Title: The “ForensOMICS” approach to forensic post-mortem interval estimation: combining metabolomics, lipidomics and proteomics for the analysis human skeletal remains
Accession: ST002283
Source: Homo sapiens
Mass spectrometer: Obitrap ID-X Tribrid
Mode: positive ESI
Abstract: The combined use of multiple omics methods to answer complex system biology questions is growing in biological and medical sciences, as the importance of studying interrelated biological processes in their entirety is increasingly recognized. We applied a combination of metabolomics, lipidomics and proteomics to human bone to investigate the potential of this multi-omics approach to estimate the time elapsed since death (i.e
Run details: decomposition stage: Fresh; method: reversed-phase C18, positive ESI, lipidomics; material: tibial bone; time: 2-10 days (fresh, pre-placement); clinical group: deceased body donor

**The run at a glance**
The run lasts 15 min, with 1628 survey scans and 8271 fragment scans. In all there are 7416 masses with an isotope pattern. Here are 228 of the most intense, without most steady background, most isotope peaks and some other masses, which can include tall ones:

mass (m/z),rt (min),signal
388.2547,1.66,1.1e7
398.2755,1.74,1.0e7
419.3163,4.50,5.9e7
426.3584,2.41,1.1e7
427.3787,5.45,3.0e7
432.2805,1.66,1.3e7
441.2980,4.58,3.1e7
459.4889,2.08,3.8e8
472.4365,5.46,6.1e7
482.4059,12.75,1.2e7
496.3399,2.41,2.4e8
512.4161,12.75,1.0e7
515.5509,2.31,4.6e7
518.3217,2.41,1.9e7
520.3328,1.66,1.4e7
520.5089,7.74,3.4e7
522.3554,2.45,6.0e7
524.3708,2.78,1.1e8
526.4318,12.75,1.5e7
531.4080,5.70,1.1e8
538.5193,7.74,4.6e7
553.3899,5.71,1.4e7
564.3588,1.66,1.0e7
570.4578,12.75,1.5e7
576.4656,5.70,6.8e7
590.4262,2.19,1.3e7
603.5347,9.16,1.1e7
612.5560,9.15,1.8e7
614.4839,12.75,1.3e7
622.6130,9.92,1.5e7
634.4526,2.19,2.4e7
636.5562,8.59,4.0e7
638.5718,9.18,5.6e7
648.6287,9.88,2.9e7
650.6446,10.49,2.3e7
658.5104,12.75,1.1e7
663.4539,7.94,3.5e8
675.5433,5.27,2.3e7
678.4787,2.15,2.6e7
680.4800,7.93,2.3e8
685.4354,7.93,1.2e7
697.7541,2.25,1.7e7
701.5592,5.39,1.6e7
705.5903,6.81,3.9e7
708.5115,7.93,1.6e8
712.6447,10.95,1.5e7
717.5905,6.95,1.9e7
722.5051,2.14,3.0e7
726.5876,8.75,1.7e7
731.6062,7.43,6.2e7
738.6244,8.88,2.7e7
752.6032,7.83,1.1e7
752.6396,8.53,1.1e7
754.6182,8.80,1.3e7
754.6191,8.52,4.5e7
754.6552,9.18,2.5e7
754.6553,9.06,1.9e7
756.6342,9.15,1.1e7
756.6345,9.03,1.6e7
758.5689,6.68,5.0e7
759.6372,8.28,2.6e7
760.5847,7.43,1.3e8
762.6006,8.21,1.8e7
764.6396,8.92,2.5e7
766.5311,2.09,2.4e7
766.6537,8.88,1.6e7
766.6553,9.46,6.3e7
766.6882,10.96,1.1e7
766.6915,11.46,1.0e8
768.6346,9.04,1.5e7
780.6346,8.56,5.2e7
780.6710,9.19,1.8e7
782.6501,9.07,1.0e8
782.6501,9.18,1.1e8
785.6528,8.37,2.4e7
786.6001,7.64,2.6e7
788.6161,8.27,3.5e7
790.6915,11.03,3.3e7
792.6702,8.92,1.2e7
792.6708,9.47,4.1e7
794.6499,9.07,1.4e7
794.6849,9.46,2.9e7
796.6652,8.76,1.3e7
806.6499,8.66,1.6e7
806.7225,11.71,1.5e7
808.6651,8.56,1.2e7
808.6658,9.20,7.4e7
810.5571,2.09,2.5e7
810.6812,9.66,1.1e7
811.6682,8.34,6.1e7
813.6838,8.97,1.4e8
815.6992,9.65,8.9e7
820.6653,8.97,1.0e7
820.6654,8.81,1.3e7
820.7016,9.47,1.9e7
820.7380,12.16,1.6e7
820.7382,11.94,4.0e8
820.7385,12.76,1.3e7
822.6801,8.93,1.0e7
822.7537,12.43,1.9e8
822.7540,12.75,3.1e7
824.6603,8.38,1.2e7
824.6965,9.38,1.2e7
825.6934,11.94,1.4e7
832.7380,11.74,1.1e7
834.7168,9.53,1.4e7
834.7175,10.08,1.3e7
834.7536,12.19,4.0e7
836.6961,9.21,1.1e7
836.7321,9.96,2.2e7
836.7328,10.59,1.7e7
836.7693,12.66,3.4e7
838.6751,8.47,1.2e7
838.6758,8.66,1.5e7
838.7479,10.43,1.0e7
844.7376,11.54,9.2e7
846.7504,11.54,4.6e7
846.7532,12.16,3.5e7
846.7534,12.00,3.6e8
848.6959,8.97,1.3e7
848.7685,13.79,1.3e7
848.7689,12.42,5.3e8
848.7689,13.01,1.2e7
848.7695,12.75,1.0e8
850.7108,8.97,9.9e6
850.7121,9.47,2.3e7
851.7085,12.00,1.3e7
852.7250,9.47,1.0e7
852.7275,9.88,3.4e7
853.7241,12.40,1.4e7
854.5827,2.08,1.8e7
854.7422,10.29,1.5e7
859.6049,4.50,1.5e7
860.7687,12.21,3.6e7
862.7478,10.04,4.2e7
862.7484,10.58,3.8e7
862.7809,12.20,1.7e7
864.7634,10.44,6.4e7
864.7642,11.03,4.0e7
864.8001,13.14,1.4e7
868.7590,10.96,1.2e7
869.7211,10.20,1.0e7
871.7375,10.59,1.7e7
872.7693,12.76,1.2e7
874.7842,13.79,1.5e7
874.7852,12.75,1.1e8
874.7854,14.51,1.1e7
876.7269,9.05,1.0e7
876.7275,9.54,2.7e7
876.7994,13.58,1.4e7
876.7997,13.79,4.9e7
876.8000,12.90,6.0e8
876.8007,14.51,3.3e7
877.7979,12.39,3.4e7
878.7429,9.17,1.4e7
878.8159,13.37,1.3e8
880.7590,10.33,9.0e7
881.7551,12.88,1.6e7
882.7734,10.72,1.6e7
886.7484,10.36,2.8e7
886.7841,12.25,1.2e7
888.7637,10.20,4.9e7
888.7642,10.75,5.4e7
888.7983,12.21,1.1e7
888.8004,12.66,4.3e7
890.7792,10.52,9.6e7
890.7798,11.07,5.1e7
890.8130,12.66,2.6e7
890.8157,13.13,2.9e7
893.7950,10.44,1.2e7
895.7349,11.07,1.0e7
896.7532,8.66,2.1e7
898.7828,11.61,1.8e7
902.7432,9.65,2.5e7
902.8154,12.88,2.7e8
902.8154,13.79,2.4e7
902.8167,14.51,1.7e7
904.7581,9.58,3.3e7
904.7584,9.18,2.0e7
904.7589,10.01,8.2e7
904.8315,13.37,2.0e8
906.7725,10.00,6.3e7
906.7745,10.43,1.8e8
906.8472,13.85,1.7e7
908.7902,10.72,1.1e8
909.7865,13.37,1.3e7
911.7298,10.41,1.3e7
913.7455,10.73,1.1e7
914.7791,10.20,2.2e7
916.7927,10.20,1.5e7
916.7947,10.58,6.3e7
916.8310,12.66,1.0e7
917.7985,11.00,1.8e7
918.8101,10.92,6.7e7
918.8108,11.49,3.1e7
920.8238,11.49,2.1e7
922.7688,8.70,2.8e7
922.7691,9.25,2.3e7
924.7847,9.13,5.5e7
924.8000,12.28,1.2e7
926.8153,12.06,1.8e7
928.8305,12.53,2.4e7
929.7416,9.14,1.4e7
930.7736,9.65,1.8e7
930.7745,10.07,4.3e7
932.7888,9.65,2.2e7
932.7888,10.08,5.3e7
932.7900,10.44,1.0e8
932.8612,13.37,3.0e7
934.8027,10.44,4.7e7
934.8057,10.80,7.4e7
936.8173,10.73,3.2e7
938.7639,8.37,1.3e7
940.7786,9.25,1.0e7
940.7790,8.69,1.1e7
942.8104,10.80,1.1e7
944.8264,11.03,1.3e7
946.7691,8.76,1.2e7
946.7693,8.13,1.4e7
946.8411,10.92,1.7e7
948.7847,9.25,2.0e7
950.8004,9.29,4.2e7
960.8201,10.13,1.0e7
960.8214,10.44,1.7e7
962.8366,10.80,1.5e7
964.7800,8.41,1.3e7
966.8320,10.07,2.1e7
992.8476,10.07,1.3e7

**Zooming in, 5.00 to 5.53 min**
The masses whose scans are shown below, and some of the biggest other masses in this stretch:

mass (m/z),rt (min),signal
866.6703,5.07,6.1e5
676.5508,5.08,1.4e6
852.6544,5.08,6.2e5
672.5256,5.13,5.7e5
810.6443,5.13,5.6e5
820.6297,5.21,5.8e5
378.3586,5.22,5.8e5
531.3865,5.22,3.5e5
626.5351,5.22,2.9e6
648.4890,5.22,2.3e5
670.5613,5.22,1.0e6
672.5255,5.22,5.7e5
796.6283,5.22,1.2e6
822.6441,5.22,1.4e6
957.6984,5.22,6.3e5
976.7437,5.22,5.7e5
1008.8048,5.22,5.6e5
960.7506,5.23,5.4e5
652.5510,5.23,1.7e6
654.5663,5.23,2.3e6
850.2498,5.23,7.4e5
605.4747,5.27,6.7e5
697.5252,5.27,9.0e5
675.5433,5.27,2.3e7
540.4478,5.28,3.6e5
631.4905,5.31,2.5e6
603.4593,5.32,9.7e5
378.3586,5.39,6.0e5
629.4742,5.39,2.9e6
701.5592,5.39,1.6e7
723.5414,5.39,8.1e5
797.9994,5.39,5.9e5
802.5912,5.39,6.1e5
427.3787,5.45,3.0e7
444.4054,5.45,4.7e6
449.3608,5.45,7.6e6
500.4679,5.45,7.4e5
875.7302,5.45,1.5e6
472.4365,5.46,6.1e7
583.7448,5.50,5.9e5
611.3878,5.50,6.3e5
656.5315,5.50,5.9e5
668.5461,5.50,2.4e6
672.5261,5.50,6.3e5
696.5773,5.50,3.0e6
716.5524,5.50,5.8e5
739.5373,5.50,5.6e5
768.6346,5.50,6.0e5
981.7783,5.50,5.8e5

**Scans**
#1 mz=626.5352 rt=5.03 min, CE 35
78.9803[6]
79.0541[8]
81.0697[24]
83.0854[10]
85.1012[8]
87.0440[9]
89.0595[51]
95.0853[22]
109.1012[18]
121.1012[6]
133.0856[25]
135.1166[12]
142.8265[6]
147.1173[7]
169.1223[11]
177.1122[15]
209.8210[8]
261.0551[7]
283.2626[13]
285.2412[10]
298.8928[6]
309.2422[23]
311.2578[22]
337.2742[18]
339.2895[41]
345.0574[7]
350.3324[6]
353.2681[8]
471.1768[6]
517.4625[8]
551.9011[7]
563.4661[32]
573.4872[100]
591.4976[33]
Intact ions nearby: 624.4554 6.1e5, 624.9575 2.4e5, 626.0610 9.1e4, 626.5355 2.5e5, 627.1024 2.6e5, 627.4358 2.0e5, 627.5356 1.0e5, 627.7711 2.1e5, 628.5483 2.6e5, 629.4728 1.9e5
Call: Precursor loses H2O + NH3 to 591.4976. Fragment formulas: 573.4872 C37H65O4+, 339.2895 C21H39O3+. Ion C37H72NO6+, likely [M+NH4]+ of C37H68O6; structure open. The spectrum may be mixed.

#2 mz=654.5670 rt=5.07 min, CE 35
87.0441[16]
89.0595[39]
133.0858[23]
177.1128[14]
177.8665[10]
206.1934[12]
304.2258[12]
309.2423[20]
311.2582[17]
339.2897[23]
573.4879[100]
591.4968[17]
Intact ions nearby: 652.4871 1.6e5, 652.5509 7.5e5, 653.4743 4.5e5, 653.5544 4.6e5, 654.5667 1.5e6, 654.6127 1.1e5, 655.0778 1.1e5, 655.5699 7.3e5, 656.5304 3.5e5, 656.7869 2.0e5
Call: Tentative composition C39H76NO6+. This scan alone may not settle the call.

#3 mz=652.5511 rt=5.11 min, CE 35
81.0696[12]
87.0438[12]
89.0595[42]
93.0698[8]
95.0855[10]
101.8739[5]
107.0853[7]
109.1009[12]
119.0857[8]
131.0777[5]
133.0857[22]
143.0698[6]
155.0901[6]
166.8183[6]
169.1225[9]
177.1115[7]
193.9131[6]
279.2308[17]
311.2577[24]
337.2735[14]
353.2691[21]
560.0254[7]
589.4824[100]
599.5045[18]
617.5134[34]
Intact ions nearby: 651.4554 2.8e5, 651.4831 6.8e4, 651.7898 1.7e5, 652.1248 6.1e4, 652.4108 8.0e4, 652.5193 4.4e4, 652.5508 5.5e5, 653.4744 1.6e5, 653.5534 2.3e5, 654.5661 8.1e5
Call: Precursor loses H2O + NH3 to 617.5134. Ion C39H74NO6+, likely [M+NH4]+ of C39H70O6; structure open.

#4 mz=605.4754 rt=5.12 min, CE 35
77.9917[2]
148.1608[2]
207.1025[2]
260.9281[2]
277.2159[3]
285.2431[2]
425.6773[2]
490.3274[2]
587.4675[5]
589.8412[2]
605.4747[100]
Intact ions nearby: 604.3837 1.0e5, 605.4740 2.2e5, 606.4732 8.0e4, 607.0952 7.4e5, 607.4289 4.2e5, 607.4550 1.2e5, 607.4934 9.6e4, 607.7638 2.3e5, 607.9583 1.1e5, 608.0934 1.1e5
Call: Tentative composition C37H65O6+. This scan alone may not settle the call.

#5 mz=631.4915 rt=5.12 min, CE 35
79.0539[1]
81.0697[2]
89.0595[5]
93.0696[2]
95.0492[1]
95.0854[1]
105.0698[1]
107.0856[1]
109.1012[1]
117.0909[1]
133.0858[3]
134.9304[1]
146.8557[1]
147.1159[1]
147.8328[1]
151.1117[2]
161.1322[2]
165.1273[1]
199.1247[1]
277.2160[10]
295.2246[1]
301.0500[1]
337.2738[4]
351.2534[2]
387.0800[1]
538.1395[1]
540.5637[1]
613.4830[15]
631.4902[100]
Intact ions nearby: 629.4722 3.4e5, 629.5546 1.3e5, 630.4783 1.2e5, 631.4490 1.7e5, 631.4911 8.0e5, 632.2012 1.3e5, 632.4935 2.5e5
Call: Composition C37H68NaO6+; not identified further. This ion alone may not settle the call.

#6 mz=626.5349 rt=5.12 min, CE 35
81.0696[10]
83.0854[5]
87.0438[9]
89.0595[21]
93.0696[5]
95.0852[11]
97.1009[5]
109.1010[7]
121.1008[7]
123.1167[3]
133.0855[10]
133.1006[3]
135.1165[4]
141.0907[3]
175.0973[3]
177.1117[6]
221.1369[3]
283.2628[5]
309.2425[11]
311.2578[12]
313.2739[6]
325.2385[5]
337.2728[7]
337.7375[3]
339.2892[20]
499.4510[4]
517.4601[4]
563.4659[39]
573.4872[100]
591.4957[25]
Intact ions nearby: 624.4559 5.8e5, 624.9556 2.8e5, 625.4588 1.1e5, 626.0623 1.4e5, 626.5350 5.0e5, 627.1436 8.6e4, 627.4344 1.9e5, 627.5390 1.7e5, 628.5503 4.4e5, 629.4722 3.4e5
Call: Precursor loses H2O + NH3 to 591.4957. Fragment formulas: 591.4957 C37H67O5+, 573.4872 C37H65O4+, 563.4659 C35H63O5+, 339.2892 C21H39O3+, 311.2578 C19H35O3+, 95.0852 C7H11+. Ion C37H72NO6+, likely [M+NH4]+ of C37H68O6; structure open.

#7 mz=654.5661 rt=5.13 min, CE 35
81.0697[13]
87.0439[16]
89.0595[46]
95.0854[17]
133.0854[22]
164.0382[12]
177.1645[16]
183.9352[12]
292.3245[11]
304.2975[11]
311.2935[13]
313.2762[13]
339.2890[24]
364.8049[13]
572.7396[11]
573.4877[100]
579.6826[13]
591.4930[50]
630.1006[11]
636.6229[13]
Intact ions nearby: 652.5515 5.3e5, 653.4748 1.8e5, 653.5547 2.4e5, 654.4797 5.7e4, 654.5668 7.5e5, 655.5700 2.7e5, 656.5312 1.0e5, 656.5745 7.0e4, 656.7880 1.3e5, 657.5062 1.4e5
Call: Tentative composition C39H76NO6+. This scan alone may not settle the call.

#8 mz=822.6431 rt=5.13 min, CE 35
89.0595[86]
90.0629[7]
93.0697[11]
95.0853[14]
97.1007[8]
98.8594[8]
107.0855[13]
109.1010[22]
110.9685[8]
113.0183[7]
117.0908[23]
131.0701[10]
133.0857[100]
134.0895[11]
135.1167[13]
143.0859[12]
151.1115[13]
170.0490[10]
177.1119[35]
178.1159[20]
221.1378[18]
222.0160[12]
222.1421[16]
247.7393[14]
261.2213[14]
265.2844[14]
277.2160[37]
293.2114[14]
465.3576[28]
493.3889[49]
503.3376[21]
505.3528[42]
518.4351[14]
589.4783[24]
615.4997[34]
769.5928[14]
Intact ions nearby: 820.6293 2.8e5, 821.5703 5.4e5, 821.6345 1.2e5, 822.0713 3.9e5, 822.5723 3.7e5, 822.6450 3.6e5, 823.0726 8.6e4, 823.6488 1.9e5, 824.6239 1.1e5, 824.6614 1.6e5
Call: Small ions: 135.1167 C10H15+, 117.0908 C6H13O2+, 109.1010 C8H13+, 95.0853 C7H11+, 89.0595 C4H9O2+. No confident formula. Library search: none. The spectrum may be mixed.

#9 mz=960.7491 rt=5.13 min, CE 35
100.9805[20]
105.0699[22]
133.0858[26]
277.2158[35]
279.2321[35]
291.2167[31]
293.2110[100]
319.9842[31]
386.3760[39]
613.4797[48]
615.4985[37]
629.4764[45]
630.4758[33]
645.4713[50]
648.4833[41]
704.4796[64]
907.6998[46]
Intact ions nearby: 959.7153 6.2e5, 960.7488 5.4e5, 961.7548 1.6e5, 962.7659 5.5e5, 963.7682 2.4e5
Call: Small ions: 105.0699 C8H9+. No confident formula. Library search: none.

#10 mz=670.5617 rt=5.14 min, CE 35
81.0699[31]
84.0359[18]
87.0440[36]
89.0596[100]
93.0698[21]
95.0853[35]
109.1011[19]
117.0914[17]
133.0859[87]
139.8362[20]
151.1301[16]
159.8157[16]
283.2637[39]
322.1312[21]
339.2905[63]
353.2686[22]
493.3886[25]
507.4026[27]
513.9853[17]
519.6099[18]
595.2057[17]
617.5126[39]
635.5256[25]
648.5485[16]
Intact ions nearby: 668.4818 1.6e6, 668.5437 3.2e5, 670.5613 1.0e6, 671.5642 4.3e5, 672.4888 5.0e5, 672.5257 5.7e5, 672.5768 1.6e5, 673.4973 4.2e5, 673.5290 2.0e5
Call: Precursor loses H2O + NH3 to 635.5256. Fragment formulas: 617.5126 C39H69O5+, 283.2637 C18H35O2+, 87.0440 C4H7O2+. Tentative composition C39H76NO7+.

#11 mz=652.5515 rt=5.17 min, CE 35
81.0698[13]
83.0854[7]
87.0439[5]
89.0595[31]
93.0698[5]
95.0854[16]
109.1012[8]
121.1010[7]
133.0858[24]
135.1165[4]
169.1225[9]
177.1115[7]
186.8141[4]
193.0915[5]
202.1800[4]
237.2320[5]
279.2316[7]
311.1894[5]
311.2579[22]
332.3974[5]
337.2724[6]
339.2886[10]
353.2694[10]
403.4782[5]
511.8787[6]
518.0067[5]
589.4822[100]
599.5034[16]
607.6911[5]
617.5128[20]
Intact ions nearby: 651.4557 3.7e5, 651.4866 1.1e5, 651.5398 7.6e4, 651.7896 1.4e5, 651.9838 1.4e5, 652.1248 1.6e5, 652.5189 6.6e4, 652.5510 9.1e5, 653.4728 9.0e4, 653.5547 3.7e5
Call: Precursor loses H2O + NH3 to 617.5128. Assigned ions: 589.4822 C37H65O5+, 311.2579 C19H35O3+. Ion C39H74NO6+, likely [M+NH4]+ of C39H70O6; structure open.

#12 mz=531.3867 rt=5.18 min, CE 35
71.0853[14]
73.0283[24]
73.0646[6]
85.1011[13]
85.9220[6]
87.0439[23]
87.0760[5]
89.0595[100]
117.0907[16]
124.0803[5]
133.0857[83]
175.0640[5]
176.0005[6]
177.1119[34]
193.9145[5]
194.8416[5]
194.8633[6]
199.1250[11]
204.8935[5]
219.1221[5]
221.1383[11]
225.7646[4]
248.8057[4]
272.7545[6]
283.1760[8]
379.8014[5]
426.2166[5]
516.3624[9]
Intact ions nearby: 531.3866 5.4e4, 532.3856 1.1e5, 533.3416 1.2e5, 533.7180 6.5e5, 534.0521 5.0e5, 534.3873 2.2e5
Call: Small ions: 117.0907 C6H13O2+, 89.0595 C4H9O2+, 87.0439 C4H7O2+, 73.0283 C3H5O2+, 71.0853 C5H11+. No confident formula. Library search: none.

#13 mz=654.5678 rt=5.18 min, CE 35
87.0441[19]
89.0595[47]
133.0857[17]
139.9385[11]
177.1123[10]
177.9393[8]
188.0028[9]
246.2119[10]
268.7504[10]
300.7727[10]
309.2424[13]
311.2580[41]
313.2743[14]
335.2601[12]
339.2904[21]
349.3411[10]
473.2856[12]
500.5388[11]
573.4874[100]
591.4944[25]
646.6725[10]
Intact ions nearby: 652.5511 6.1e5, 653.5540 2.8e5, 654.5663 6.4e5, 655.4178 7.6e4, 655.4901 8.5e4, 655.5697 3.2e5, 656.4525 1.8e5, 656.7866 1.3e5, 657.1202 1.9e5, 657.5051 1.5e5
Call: Composition C39H76NO6+; not identified further. Class: Glycerolipids. This scan alone may not settle the call.

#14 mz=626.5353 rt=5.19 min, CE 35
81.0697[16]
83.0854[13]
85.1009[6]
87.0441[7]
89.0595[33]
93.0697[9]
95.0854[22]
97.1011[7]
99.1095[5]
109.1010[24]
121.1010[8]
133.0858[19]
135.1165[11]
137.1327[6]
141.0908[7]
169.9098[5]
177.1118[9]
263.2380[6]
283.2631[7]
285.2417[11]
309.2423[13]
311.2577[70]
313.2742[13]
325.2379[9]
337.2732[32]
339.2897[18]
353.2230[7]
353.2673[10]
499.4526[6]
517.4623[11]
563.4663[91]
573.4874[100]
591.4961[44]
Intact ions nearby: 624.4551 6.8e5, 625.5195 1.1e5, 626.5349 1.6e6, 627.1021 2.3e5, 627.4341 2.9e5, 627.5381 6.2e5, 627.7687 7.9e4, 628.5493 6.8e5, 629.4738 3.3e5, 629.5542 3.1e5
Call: Precursor loses H2O + NH3 to 591.4961. Ion C37H72NO6+, likely [M+NH4]+ of C37H68O6; structure open.

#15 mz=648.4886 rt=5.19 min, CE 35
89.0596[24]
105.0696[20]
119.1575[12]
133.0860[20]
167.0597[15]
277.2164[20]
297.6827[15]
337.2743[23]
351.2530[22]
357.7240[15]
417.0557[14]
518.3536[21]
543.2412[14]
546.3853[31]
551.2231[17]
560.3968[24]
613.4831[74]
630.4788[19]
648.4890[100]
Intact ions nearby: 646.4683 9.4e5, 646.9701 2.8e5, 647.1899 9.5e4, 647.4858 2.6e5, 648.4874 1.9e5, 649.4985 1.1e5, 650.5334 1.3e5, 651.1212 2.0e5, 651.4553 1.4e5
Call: Precursor loses H2O to 630.4788. Small ions: 105.0696 C8H9+, 89.0596 C4H9O2+. No confident formula. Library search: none.

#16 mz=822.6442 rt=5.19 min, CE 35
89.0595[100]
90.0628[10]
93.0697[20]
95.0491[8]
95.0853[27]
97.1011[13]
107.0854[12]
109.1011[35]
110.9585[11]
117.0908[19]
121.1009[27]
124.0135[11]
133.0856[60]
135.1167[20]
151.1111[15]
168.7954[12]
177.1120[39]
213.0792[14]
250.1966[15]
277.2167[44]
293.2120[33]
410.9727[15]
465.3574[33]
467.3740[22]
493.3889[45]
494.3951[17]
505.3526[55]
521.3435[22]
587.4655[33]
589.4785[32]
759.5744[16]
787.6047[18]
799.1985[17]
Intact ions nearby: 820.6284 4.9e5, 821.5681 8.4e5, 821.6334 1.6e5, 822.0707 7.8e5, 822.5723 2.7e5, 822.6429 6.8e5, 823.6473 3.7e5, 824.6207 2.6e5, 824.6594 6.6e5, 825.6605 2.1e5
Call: Small ions: 135.1167 C10H15+, 121.1009 C9H13+, 109.1011 C8H13+, 95.0853 C7H11+, 89.0595 C4H9O2+. No confident formula. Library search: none. The spectrum may be mixed.

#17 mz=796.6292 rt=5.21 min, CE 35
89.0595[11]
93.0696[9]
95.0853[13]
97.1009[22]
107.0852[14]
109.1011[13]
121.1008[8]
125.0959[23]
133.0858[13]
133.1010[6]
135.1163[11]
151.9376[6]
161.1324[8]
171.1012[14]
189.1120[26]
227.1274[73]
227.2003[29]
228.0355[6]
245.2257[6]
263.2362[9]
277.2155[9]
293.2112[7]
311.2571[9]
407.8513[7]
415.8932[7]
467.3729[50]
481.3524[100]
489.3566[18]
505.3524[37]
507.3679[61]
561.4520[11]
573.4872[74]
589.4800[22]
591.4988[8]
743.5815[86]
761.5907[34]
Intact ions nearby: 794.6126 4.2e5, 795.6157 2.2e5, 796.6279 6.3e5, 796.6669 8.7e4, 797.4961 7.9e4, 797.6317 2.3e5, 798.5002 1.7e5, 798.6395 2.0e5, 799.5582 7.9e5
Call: Precursor loses H2O + NH3 to 761.5907. Tentative composition C46H86NO9+.

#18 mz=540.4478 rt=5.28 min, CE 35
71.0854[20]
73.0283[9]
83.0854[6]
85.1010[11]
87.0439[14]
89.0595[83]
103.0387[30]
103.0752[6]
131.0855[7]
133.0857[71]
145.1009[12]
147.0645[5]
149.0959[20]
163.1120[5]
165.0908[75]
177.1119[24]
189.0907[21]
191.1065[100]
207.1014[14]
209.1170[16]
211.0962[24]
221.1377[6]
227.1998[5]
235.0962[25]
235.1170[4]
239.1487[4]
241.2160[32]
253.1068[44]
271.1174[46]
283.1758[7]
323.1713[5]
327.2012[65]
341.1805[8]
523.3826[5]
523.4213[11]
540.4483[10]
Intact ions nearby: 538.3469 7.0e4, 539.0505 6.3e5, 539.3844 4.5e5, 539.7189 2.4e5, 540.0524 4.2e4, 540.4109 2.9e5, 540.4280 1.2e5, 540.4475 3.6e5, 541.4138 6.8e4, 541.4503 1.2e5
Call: Tentative composition C29H58N5O4+. The call may need more than this one scan. The spectrum may be mixed.

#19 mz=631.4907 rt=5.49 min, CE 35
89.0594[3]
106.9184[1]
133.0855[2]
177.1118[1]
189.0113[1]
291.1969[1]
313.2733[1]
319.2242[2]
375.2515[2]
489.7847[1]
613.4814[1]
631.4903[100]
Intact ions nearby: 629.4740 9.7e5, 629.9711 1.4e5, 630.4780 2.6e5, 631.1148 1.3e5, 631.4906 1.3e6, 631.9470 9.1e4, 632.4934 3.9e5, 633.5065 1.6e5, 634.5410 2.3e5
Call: Assigned product ions: 613.4814 C37H66NaO5+, 319.2242 C18H32NaO3+, 313.2733 C19H37O3+. Tentative composition C37H68NaO6+.

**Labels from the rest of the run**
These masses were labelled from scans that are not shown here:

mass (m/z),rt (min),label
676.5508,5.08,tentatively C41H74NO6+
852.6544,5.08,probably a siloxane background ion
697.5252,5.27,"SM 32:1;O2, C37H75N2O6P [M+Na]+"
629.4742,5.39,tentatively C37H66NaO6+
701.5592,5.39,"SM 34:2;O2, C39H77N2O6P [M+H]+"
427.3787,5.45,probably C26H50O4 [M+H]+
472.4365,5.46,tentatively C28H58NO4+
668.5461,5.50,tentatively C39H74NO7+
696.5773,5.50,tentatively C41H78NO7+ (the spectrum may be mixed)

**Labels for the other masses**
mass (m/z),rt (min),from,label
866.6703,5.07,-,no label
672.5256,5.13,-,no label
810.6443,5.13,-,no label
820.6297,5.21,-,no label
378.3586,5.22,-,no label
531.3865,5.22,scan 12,no label
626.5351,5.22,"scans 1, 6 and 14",probably C37H68O6 [M+NH4]+ (the spectrum may be mixed)
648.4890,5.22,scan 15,no label
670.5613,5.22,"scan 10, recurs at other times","tentatively C39H76NO7+ (perhaps background, or a peak's tail)"
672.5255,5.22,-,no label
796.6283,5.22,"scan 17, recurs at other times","tentatively C46H86NO9+ (perhaps background, or a peak's tail)"
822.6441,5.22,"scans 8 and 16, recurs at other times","no label (perhaps background, or a peak's tail)"
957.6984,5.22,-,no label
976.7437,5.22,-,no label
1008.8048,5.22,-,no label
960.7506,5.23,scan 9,no label
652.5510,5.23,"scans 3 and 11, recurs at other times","probably C39H70O6 [M+NH4]+ (perhaps background, or a peak's tail)"
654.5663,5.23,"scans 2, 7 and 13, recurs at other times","tentatively C39H76NO6+ (perhaps background, or a peak's tail)"
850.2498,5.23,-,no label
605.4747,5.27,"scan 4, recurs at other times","tentatively C37H65O6+ (perhaps background, or a peak's tail)"
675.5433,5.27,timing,probably [M+H]+ of the molecule that gives 697.5252 (SM 32:1;O2)
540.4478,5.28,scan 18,tentatively C29H58N5O4+ (the spectrum may be mixed)
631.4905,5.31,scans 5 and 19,probably C37H68NaO6+
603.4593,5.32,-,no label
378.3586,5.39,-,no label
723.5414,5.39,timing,probably [M+Na]+ of the molecule that gives 701.5592 (SM 34:2;O2)
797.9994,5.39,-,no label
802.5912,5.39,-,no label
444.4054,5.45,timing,probably [M+NH4]+ of the molecule that gives 427.3787 (C26H50O4)
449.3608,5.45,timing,probably [M+Na]+ of the molecule that gives 427.3787 (C26H50O4)
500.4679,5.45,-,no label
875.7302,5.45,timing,probably [2M+Na]+ of the molecule that gives 427.3787 (C26H50O4)
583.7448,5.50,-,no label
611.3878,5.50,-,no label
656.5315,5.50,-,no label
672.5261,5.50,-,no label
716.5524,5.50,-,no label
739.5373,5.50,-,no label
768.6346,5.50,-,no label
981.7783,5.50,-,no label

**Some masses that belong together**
- At 5.27 min, 2 masses probably come from one molecule, SM 32:1;O2 (C37H75N2O6P): 697.5252 [M+Na]+ and 675.5433 [M+H]+.
- At 5.39 min, 2 masses probably come from one molecule, SM 34:2;O2 (C39H77N2O6P): 701.5592 [M+H]+ and 723.5414 [M+Na]+.
- At 5.45 min, 4 masses probably come from one molecule, C26H50O4: 427.3787 [M+H]+, 449.3608 [M+Na]+, 444.4054 [M+NH4]+ and 875.7302 [2M+Na]+.